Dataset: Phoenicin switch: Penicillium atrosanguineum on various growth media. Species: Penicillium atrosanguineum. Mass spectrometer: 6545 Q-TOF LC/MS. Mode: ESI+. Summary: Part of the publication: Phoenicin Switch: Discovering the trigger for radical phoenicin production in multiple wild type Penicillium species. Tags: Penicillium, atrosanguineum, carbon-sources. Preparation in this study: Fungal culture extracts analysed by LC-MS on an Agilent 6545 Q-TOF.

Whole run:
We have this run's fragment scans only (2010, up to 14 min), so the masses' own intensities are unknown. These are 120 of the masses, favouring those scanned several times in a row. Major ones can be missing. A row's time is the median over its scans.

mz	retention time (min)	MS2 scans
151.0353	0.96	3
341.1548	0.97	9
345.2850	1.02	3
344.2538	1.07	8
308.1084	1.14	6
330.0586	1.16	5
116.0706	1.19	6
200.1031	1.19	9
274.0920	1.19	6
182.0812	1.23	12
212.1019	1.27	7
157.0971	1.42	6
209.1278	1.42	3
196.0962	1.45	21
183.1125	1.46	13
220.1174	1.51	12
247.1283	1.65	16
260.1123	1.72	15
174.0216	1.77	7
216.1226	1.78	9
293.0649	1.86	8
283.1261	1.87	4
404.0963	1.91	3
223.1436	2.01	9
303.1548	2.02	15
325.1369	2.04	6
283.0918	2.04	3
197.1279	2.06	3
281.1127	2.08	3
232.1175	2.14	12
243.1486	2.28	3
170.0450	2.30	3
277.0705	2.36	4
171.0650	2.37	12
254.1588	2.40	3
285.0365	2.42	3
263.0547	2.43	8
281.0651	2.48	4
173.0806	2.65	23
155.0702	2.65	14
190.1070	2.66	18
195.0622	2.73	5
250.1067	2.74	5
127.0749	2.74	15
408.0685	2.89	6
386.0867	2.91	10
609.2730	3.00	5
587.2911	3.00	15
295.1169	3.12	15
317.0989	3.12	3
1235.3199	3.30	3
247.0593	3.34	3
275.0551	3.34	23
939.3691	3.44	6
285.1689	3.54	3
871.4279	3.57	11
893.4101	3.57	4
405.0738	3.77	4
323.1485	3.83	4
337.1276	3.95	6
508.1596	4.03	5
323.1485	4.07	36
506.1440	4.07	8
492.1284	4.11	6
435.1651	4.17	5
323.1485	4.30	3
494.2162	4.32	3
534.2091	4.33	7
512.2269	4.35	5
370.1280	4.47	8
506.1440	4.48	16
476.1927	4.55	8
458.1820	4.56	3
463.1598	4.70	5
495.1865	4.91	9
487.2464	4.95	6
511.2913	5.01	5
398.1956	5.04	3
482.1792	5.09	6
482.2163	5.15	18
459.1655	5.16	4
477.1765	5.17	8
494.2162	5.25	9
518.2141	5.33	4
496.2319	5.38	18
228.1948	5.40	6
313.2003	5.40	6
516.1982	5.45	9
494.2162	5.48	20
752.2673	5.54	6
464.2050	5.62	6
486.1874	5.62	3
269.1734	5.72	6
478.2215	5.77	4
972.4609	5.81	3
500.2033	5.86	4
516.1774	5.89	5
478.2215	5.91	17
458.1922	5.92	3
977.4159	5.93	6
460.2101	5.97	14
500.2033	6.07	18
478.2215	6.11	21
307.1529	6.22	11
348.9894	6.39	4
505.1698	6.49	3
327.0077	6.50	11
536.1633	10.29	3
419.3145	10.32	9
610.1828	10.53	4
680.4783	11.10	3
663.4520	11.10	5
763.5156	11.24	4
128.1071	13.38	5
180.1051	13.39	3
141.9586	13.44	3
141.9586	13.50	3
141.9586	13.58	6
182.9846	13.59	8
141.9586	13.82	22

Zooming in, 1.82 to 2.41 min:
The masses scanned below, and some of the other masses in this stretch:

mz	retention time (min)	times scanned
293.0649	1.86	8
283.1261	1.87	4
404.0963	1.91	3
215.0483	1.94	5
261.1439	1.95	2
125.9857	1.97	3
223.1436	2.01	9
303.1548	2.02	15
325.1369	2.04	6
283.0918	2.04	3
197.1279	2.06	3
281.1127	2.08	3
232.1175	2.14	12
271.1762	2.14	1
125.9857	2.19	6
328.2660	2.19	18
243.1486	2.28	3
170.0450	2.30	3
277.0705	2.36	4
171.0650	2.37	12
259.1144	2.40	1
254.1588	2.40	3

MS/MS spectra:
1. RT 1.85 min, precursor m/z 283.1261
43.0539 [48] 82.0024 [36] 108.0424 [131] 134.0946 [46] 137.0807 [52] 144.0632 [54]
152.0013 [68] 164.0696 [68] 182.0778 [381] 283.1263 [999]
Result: Tentative composition C11H20N2NaO5+. A better scan would help confirm this.
Annotated peaks:
- 43.0539 C3H7+
- 108.0424 C4H7NNaO+ loss of C7H13NO4
- 134.0946 C7H13NNa+ loss of C4H7NO5
- 137.0807 C5H13O4+ loss of C6H7N2NaO
- 144.0632 C4H11NNaO3+ loss of C7H9NO2
- 164.0696 C9H10NO2+
- 182.0778 C7H13NNaO3+ loss of C4H7NO2
- 283.1263 C11H20N2NaO5+ (precursor)

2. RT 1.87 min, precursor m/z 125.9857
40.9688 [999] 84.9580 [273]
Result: Reads as inorganic or metal-containing ion. A better scan would help confirm this.

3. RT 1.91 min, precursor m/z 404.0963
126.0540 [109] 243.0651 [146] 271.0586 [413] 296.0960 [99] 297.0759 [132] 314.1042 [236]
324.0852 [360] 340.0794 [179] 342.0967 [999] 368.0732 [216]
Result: Reads as metal adduct ion.

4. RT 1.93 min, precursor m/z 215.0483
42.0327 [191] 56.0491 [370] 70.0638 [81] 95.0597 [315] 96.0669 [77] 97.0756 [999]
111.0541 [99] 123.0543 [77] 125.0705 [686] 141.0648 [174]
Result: Tentative composition C8H11N2O3S+.
Annotated peaks:
- 42.0327 C2H4N+ loss of C6H7NO3S
- 56.0491 C3H6N+ loss of C5H5NO3S
- 95.0597 C5H7N2+ loss of C3H4O3S
- 97.0756 C5H9N2+ loss of C3H2O3S
- 111.0541 C5H7N2O+ loss of C3H4O2S
- 123.0543 C6H7N2O+ loss of C2H4O2S
- 125.0705 C6H9N2O+ loss of C2H2O2S
- 141.0648 C6H9N2O2+ loss of C2H2OS

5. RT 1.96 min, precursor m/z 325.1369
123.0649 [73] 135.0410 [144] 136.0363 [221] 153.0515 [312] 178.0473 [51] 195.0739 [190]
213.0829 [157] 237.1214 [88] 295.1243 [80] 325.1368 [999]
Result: Likely CC(=O)NC(CCCN(O)C(=O)C=C(C)CCO)C(=O)O (C13H22N2O6, [M+Na]+).
Possible structures for C13H22N2O6 [M+Na]+ (probability):
- CC(=O)NC(CCCN(O)C(=O)C=C(C)CCO)C(=O)O 0.74
- none of these 0.26
Annotated peaks:
- 123.0649 C4H11O4+
- 135.0410 C6H8NaO2+ loss of C7H14N2O4
- 136.0363 C5H7NNaO2+ loss of C8H15NO4
- 153.0515 C6H10NaO3+ loss of C7H12N2O3
- 178.0473 C7H9NNaO3+ loss of C6H13NO3
- 195.0739 C7H12N2NaO3+ loss of C6H10O3
- 213.0829 C7H14N2NaO4+ loss of C6H8O2
- 295.1243 C12H20N2NaO5+ loss of CH2O
- 325.1368 C13H22N2NaO6+ (precursor)

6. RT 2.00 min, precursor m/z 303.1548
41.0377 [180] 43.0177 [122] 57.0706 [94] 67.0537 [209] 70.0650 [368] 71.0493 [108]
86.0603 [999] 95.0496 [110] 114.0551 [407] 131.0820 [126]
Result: Comes out with scan 5, and together they fit one molecule, C13H22N2O6, as [M+Na]+ there and [M+H]+ here. Tentatively CC(=O)NC(CCCN(O)C(=O)C=C(C)CCO)C(=O)O (C13H22N2O6, [M+H]+).
Possible structures for C13H22N2O6 [M+H]+ (probability):
- CC(=O)NC(CCCN(O)C(=O)C=C(C)CCO)C(=O)O 0.54
- none of these 0.46
Annotated peaks:
- 41.0377 C3H5+
- 43.0177 C2H3O+
- 57.0706 C4H9+
- 67.0537 C5H7+
- 70.0650 C4H8N+
- 71.0493 C4H7O+
- 86.0603 C4H8NO+
- 95.0496 C6H7O+
- 114.0551 C5H8NO2+ loss of C8H15NO4
- 131.0820 C5H11N2O2+ loss of C8H12O4

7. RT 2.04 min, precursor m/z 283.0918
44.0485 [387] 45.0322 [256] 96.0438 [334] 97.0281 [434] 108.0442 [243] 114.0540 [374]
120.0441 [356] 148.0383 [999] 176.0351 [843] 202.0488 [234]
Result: Tentative composition C12H15N2O6+.
Possible structures for C12H14N2O6 [M+H]+ (probability):
- Nitroparacetamol, CC(=O)Nc1ccc(OC(=O)CCCO[N+](=O)[O-])cc1 0.14
- none of these 0.86
Annotated peaks:
- 44.0485 C2H6N+
- 96.0438 C5H6NO+ loss of C7H9NO5
- 97.0281 C5H5O2+ loss of C7H10N2O4
- 108.0442 C6H6NO+ loss of C6H9NO5
- 114.0540 C5H8NO2+ loss of C7H7NO4
- 120.0441 C7H6NO+ loss of C5H9NO5
- 148.0383 C8H6NO2+ loss of C4H9NO4
- 176.0351 C9H6NO3+ loss of C3H9NO3
- 202.0488 C11H8NO3+

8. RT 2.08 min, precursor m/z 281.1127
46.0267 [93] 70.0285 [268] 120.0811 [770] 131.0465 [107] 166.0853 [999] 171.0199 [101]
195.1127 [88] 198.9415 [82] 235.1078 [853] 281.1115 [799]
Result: Tentatively beta-aspartyl-phenylalanine, NC(CC(=O)NC(Cc1ccccc1)C(=O)O)C(=O)O (C13H16N2O5, [M+H]+).
Possible structures for C13H16N2O5 [M+H]+ (probability):
- beta-aspartyl-phenylalanine, NC(CC(=O)NC(Cc1ccccc1)C(=O)O)C(=O)O 0.58
- Asp-Phe, NC(CC(=O)O)C(=O)NC(Cc1ccccc1)C(=O)O 0.05
- none of these 0.37
Annotated peaks:
- 70.0285 C3H4NO+
- 120.0811 C8H10N+ loss of C5H7NO5
- 166.0853 C9H12NO2+ loss of C4H5NO3
- 195.1127 C10H15N2O2+ loss of C3H2O3
- 235.1078 C12H15N2O3+ loss of CH2O2
- 281.1115 C13H17N2O5+ (precursor)

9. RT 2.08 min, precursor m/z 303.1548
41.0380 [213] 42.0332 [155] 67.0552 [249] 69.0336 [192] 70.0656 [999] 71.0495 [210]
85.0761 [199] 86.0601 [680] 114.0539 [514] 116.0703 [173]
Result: Comes out with scan 5, and the two masses fit one molecule, C13H22N2O6, as [M+Na]+ there and [M+H]+ here. Tentatively CC(=O)NC(CCCN(O)C(=O)C=C(C)CCO)C(=O)O (C13H22N2O6, [M+H]+).
Possible structures for C13H22N2O6 [M+H]+ (probability):
- CC(=O)NC(CCCN(O)C(=O)C=C(C)CCO)C(=O)O 0.51
- none of these 0.49
Annotated peaks:
- 41.0380 C3H5+
- 42.0332 C2H4N+
- 67.0552 C5H7+
- 69.0336 C4H5O+
- 70.0656 C4H8N+
- 71.0495 C4H7O+
- 85.0761 C4H9N2+
- 86.0601 C4H8NO+
- 114.0539 C5H8NO2+ loss of C8H15NO4
- 116.0703 C5H10NO2+ loss of C8H13NO4

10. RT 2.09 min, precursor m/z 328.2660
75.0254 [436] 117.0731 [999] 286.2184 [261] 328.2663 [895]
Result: Precursor loses C3H6 to 286.2184. Tentative formulas, best first: C19H38NOS+ 0.27.

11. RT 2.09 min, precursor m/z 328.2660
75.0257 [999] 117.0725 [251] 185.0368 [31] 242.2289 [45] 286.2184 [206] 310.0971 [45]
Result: Precursor loses C3H6 to 286.2184. Tentative formulas, best first: C19H38NOS+ 0.27.

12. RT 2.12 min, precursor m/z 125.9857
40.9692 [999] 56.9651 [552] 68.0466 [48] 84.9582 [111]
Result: Reads as inorganic or metal-containing ion. A better scan would help confirm this.

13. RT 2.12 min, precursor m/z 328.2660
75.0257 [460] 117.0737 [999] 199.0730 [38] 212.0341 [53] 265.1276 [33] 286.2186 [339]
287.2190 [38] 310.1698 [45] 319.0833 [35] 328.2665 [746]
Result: Precursor loses C3H6 to 286.2186. Tentative formulas, best first: C19H38NOS+ 0.32.

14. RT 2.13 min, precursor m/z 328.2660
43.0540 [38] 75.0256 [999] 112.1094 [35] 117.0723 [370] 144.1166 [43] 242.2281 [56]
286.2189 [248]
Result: Precursor loses C3H6 to 286.2189. Tentative formulas, best first: C19H38NOS+ 0.29.

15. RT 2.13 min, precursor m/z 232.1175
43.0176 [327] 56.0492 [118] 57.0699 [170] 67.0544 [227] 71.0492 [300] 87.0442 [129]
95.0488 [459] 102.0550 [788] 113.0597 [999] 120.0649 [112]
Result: Likely formula C10H17NO5 ([M+H]+, ion C10H18NO5+).
Possible structures for C10H17NO5 [M+H]+ (probability):
- CC(=CC(=O)N(O)CCCC(=O)O)CCO (in silico) 0.18
- none of these 0.82
Annotated peaks:
- 43.0176 C2H3O+ loss of C8H15NO4
- 56.0492 C3H6N+ loss of C7H12O5
- 57.0699 C4H9+ loss of C6H9NO5
- 67.0544 C5H7+ loss of C5H11NO5
- 71.0492 C4H7O+ loss of C6H11NO4
- 87.0442 C4H7O2+ loss of C6H11NO3
- 95.0488 C6H7O+ loss of C4H11NO4
- 102.0550 C4H8NO2+ loss of C6H10O3
- 113.0597 C6H9O2+ loss of C4H9NO3
- 120.0649 C4H10NO3+ loss of C6H8O2

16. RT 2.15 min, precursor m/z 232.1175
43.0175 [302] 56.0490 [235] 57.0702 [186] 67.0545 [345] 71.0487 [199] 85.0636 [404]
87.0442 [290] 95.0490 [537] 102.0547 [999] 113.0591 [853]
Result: Likely formula C10H17NO5 ([M+H]+, ion C10H18NO5+).
Possible structures for C10H17NO5 [M+H]+ (probability):
- CC(=CC(=O)N(O)CCCC(=O)O)CCO (in silico) 0.18
- none of these 0.82
Annotated peaks:
- 43.0175 C2H3O+ loss of C8H15NO4
- 56.0490 C3H6N+ loss of C7H12O5
- 57.0702 C4H9+ loss of C6H9NO5
- 67.0545 C5H7+ loss of C5H11NO5
- 71.0487 C4H7O+ loss of C6H11NO4
- 85.0636 C5H9O+ loss of C5H9NO4
- 87.0442 C4H7O2+ loss of C6H11NO3
- 95.0490 C6H7O+ loss of C4H11NO4
- 102.0547 C4H8NO2+ loss of C6H10O3
- 113.0591 C6H9O2+ loss of C4H9NO3

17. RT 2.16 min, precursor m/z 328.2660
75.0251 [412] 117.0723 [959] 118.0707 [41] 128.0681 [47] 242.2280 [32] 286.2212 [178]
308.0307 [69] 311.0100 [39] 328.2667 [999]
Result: Tentative formulas, best first: C19H38NOS+ 0.28.

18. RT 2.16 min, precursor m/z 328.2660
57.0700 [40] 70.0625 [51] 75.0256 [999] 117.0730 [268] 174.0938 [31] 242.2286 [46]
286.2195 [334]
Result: Precursor loses C3H6 to 286.2195. Tentative formulas, best first: C19H38NOS+ 0.32.

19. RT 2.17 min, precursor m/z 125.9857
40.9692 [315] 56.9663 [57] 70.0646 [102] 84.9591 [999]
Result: Reads as inorganic or metal-containing ion.

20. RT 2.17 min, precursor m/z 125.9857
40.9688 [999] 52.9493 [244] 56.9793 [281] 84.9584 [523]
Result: Reads as inorganic or metal-containing ion. A better scan would help confirm this.

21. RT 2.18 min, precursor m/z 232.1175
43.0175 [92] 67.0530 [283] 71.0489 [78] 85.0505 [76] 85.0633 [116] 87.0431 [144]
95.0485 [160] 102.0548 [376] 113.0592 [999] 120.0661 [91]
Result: Likely formula C10H17NO5 ([M+H]+, ion C10H18NO5+).
Possible structures for C10H17NO5 [M+H]+ (probability):
- CC(=CC(=O)N(O)CCCC(=O)O)CCO (in silico) 0.18
- none of these 0.82
Annotated peaks:
- 43.0175 C2H3O+ loss of C8H15NO4
- 67.0530 C5H7+ loss of C5H11NO5
- 71.0489 C4H7O+ loss of C6H11NO4
- 87.0431 C4H7O2+ loss of C6H11NO3
- 95.0485 C6H7O+ loss of C4H11NO4
- 102.0548 C4H8NO2+ loss of C6H10O3
- 113.0592 C6H9O2+ loss of C4H9NO3
- 120.0661 C4H10NO3+ loss of C6H8O2

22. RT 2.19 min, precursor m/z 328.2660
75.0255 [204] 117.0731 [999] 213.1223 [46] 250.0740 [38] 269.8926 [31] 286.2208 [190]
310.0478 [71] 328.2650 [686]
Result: Precursor loses C3H6 to 286.2208. Tentative formulas, best first: C19H38NOS+ 0.30.

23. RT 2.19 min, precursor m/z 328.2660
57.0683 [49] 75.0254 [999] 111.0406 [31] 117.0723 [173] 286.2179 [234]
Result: Precursor loses C3H6 to 286.2179. Tentative formulas, best first: C19H38NOS+ 0.24.

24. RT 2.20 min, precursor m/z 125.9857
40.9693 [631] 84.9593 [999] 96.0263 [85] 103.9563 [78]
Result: Reads as inorganic or metal-containing ion. A better scan would help confirm this.

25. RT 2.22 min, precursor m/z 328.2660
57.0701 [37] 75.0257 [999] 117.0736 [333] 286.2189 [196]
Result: Precursor loses C3H6 to 286.2189. Tentative formulas, best first: C19H38NOS+ 0.34.

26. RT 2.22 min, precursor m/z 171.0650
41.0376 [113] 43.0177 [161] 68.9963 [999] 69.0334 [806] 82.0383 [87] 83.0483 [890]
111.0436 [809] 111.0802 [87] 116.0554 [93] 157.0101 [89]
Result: Likely formula C8H10O4 ([M+H]+, ion C8H11O4+).
Possible structures for C8H10O4 [M+H]+ (probability):
- [(1E,3E)-4-acetyloxybuta-1,3-dienyl] acetate, CC(=O)OC=CC=COC(C)=O 0.06
- 4-acetyloxybut-2-ynyl acetate, CC(=O)OCC#CCOC(C)=O 0.05
- (5-methyl-2-methylidene-1,3-dioxol-4-yl)methyl acetate, C=C1OC(C)=C(COC(C)=O)O1 0.04
- (5-methylidene-2-oxooxan-4-yl) acetate, C=C1COC(=O)CC1OC(C)=O 0.04
- none of these 0.81
Annotated peaks:
- 41.0376 C3H5+ loss of C5H6O4
- 43.0177 C2H3O+ loss of C6H8O3
- 68.9963 C3HO2+ loss of C5H10O2
- 69.0334 C4H5O+ loss of C4H6O3
- 83.0483 C5H7O+ loss of C3H4O3
- 111.0436 C6H7O2+ loss of C2H4O2

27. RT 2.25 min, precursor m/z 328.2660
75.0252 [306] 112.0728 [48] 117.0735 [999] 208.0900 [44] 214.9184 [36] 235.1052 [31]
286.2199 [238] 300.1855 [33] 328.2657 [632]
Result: Precursor loses C3H6 to 286.2199. Tentative formulas, best first: C19H38NOS+ 0.29.

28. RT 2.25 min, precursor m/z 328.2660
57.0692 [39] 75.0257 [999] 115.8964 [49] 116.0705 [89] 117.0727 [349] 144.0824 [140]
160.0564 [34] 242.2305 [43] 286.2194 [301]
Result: Precursor loses C3H6 to 286.2194. Small ions: 116.0705 C5H10NO2+. Tentative formulas, best first: C19H38NOS+ 0.20.

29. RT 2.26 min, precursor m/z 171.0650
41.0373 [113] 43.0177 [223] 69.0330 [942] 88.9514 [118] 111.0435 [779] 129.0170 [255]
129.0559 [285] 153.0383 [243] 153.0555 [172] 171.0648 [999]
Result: Likely formula C8H10O4 ([M+H]+, ion C8H11O4+).
Possible structures for C8H10O4 [M+H]+ (probability):
- 4-acetyloxybut-2-ynyl acetate, CC(=O)OCC#CCOC(C)=O 0.27
- 2-acetyloxybut-3-ynyl acetate, C#CC(COC(C)=O)OC(C)=O 0.03
- none of these 0.70
Annotated peaks:
- 43.0177 C2H3O+ loss of C6H8O3
- 69.0330 C4H5O+ loss of C4H6O3
- 111.0435 C6H7O2+ loss of C2H4O2
- 129.0170 C5H5O4+ loss of C3H6
- 153.0555 C8H9O3+ loss of H2O
- 171.0648 C8H11O4+ (precursor)

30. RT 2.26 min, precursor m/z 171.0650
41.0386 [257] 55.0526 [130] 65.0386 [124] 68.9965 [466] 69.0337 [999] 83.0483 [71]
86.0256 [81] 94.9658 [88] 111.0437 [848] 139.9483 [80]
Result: Likely formula C8H10O4 ([M+H]+, ion C8H11O4+).
Possible structures for C8H10O4 [M+H]+ (probability):
- [(1E,3E)-4-acetyloxybuta-1,3-dienyl] acetate, CC(=O)OC=CC=COC(C)=O 0.06
- 4-acetyloxybut-2-ynyl acetate, CC(=O)OCC#CCOC(C)=O 0.05
- (5-methyl-2-methylidene-1,3-dioxol-4-yl)methyl acetate, C=C1OC(C)=C(COC(C)=O)O1 0.04
- (5-methylidene-2-oxooxan-4-yl) acetate, C=C1COC(=O)CC1OC(C)=O 0.04
- none of these 0.81
Annotated peaks:
- 41.0386 C3H5+ loss of C5H6O4
- 65.0386 C5H5+ loss of C3H6O4
- 68.9965 C3HO2+ loss of C5H10O2
- 69.0337 C4H5O+ loss of C4H6O3
- 83.0483 C5H7O+ loss of C3H4O3
- 111.0437 C6H7O2+ loss of C2H4O2

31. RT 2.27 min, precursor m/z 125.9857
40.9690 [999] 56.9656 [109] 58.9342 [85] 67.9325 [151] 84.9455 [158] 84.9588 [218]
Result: Reads as inorganic or metal-containing ion.

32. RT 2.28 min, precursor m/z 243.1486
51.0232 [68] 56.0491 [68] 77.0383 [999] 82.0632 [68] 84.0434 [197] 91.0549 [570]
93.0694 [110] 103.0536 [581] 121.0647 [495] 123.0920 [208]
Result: Composition C15H19N2O+; not identified further. A better scan would help confirm this.
Annotated peaks:
- 51.0232 C4H3+ loss of C11H16N2O
- 56.0491 C3H6N+ loss of C12H13NO
- 77.0383 C6H5+ loss of C9H14N2O
- 84.0434 C4H6NO+ loss of C11H13N
- 91.0549 C7H7+ loss of C8H12N2O
- 93.0694 C7H9+ loss of C8H10N2O
- 103.0536 C8H7+ loss of C7H12N2O
- 121.0647 C8H9O+ loss of C7H10N2
- 123.0920 C7H11N2+ loss of C8H8O

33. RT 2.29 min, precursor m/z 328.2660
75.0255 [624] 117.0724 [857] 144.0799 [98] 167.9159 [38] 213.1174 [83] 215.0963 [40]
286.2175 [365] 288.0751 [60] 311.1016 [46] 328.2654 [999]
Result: Tentative formulas, best first: C19H38NOS+ 0.29.

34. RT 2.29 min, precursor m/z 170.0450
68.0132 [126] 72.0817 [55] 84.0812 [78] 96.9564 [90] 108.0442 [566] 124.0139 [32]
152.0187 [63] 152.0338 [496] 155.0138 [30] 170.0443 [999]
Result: Likely formula C7H7NO4 ([M+H]+, ion C7H8NO4+).
Possible structures for C7H7NO4 [M+H]+ (probability):
- COc1c[nH]cc(C(=O)O)c1=O (in silico) 0.09
- 5-hydroxy-6-methyl-4-oxo-1H-pyridine-3-carboxylic acid, Cc1[nH]cc(C(=O)O)c(=O)c1O 0.05
- none of these 0.86
Annotated peaks:
- 68.0132 C3H2NO+ loss of C4H6O3
- 108.0442 C6H6NO+ loss of CH2O3
- 152.0338 C7H6NO3+ loss of H2O
- 170.0443 C7H8NO4+ (precursor)

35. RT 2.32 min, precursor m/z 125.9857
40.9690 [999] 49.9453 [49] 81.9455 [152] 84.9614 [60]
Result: Reads as inorganic or metal-containing ion. A better scan would help confirm this.

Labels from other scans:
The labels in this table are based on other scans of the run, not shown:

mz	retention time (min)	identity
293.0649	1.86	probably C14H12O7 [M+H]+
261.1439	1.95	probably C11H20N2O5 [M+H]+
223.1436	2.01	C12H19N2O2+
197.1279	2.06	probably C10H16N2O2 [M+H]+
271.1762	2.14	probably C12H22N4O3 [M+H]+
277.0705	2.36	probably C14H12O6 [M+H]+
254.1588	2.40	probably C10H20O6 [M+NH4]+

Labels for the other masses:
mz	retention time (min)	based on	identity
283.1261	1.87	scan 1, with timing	probably [M+Na]+ of the molecule that gives 261.1439 (C11H20N2O5)
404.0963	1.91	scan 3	probably a metal adduct ion
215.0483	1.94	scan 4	tentatively C8H11N2O3S+
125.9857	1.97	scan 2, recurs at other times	probably an inorganic or metal-containing ion (perhaps background, or a peak's tail)
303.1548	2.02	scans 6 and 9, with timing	probably [M+H]+ of the molecule that gives 325.1369 (likely CC(=O)NC(CCCN(O)C(=O)C=C(C)CCO)C(=O)O)
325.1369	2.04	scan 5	likely CC(=O)NC(CCCN(O)C(=O)C=C(C)CCO)C(=O)O, C13H22N2O6 [M+Na]+
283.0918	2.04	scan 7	tentatively C12H15N2O6+
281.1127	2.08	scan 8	tentatively beta-aspartyl-phenylalanine, C13H16N2O5 [M+H]+
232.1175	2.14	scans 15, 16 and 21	probably C10H17NO5 [M+H]+
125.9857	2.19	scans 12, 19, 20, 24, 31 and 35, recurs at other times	probably an inorganic or metal-containing ion (perhaps background, or a peak's tail)
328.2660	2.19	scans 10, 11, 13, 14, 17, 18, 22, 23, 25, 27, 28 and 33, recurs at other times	no label (perhaps background, or a peak's tail)
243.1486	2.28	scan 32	probably C15H19N2O+
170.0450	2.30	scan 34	probably C7H7NO4 [M+H]+
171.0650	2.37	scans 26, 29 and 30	probably C8H10O4 [M+H]+
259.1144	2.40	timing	probably [M+Na]+ of the molecule that gives 254.1588 (C10H20O6)

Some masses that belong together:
- At 1.95 min, 2 masses probably come from one molecule, C11H20N2O5: 261.1439 [M+H]+ and 283.1261 [M+Na]+.
- At 2.04 min, 2 masses probably come from one molecule, likely CC(=O)NC(CCCN(O)C(=O)C=C(C)CCO)C(=O)O (C13H22N2O6): 325.1369 [M+Na]+ and 303.1548 [M+H]+.
- At 2.40 min, 2 masses probably come from one molecule, C10H20O6: 254.1588 [M+NH4]+ and 259.1144 [M+Na]+.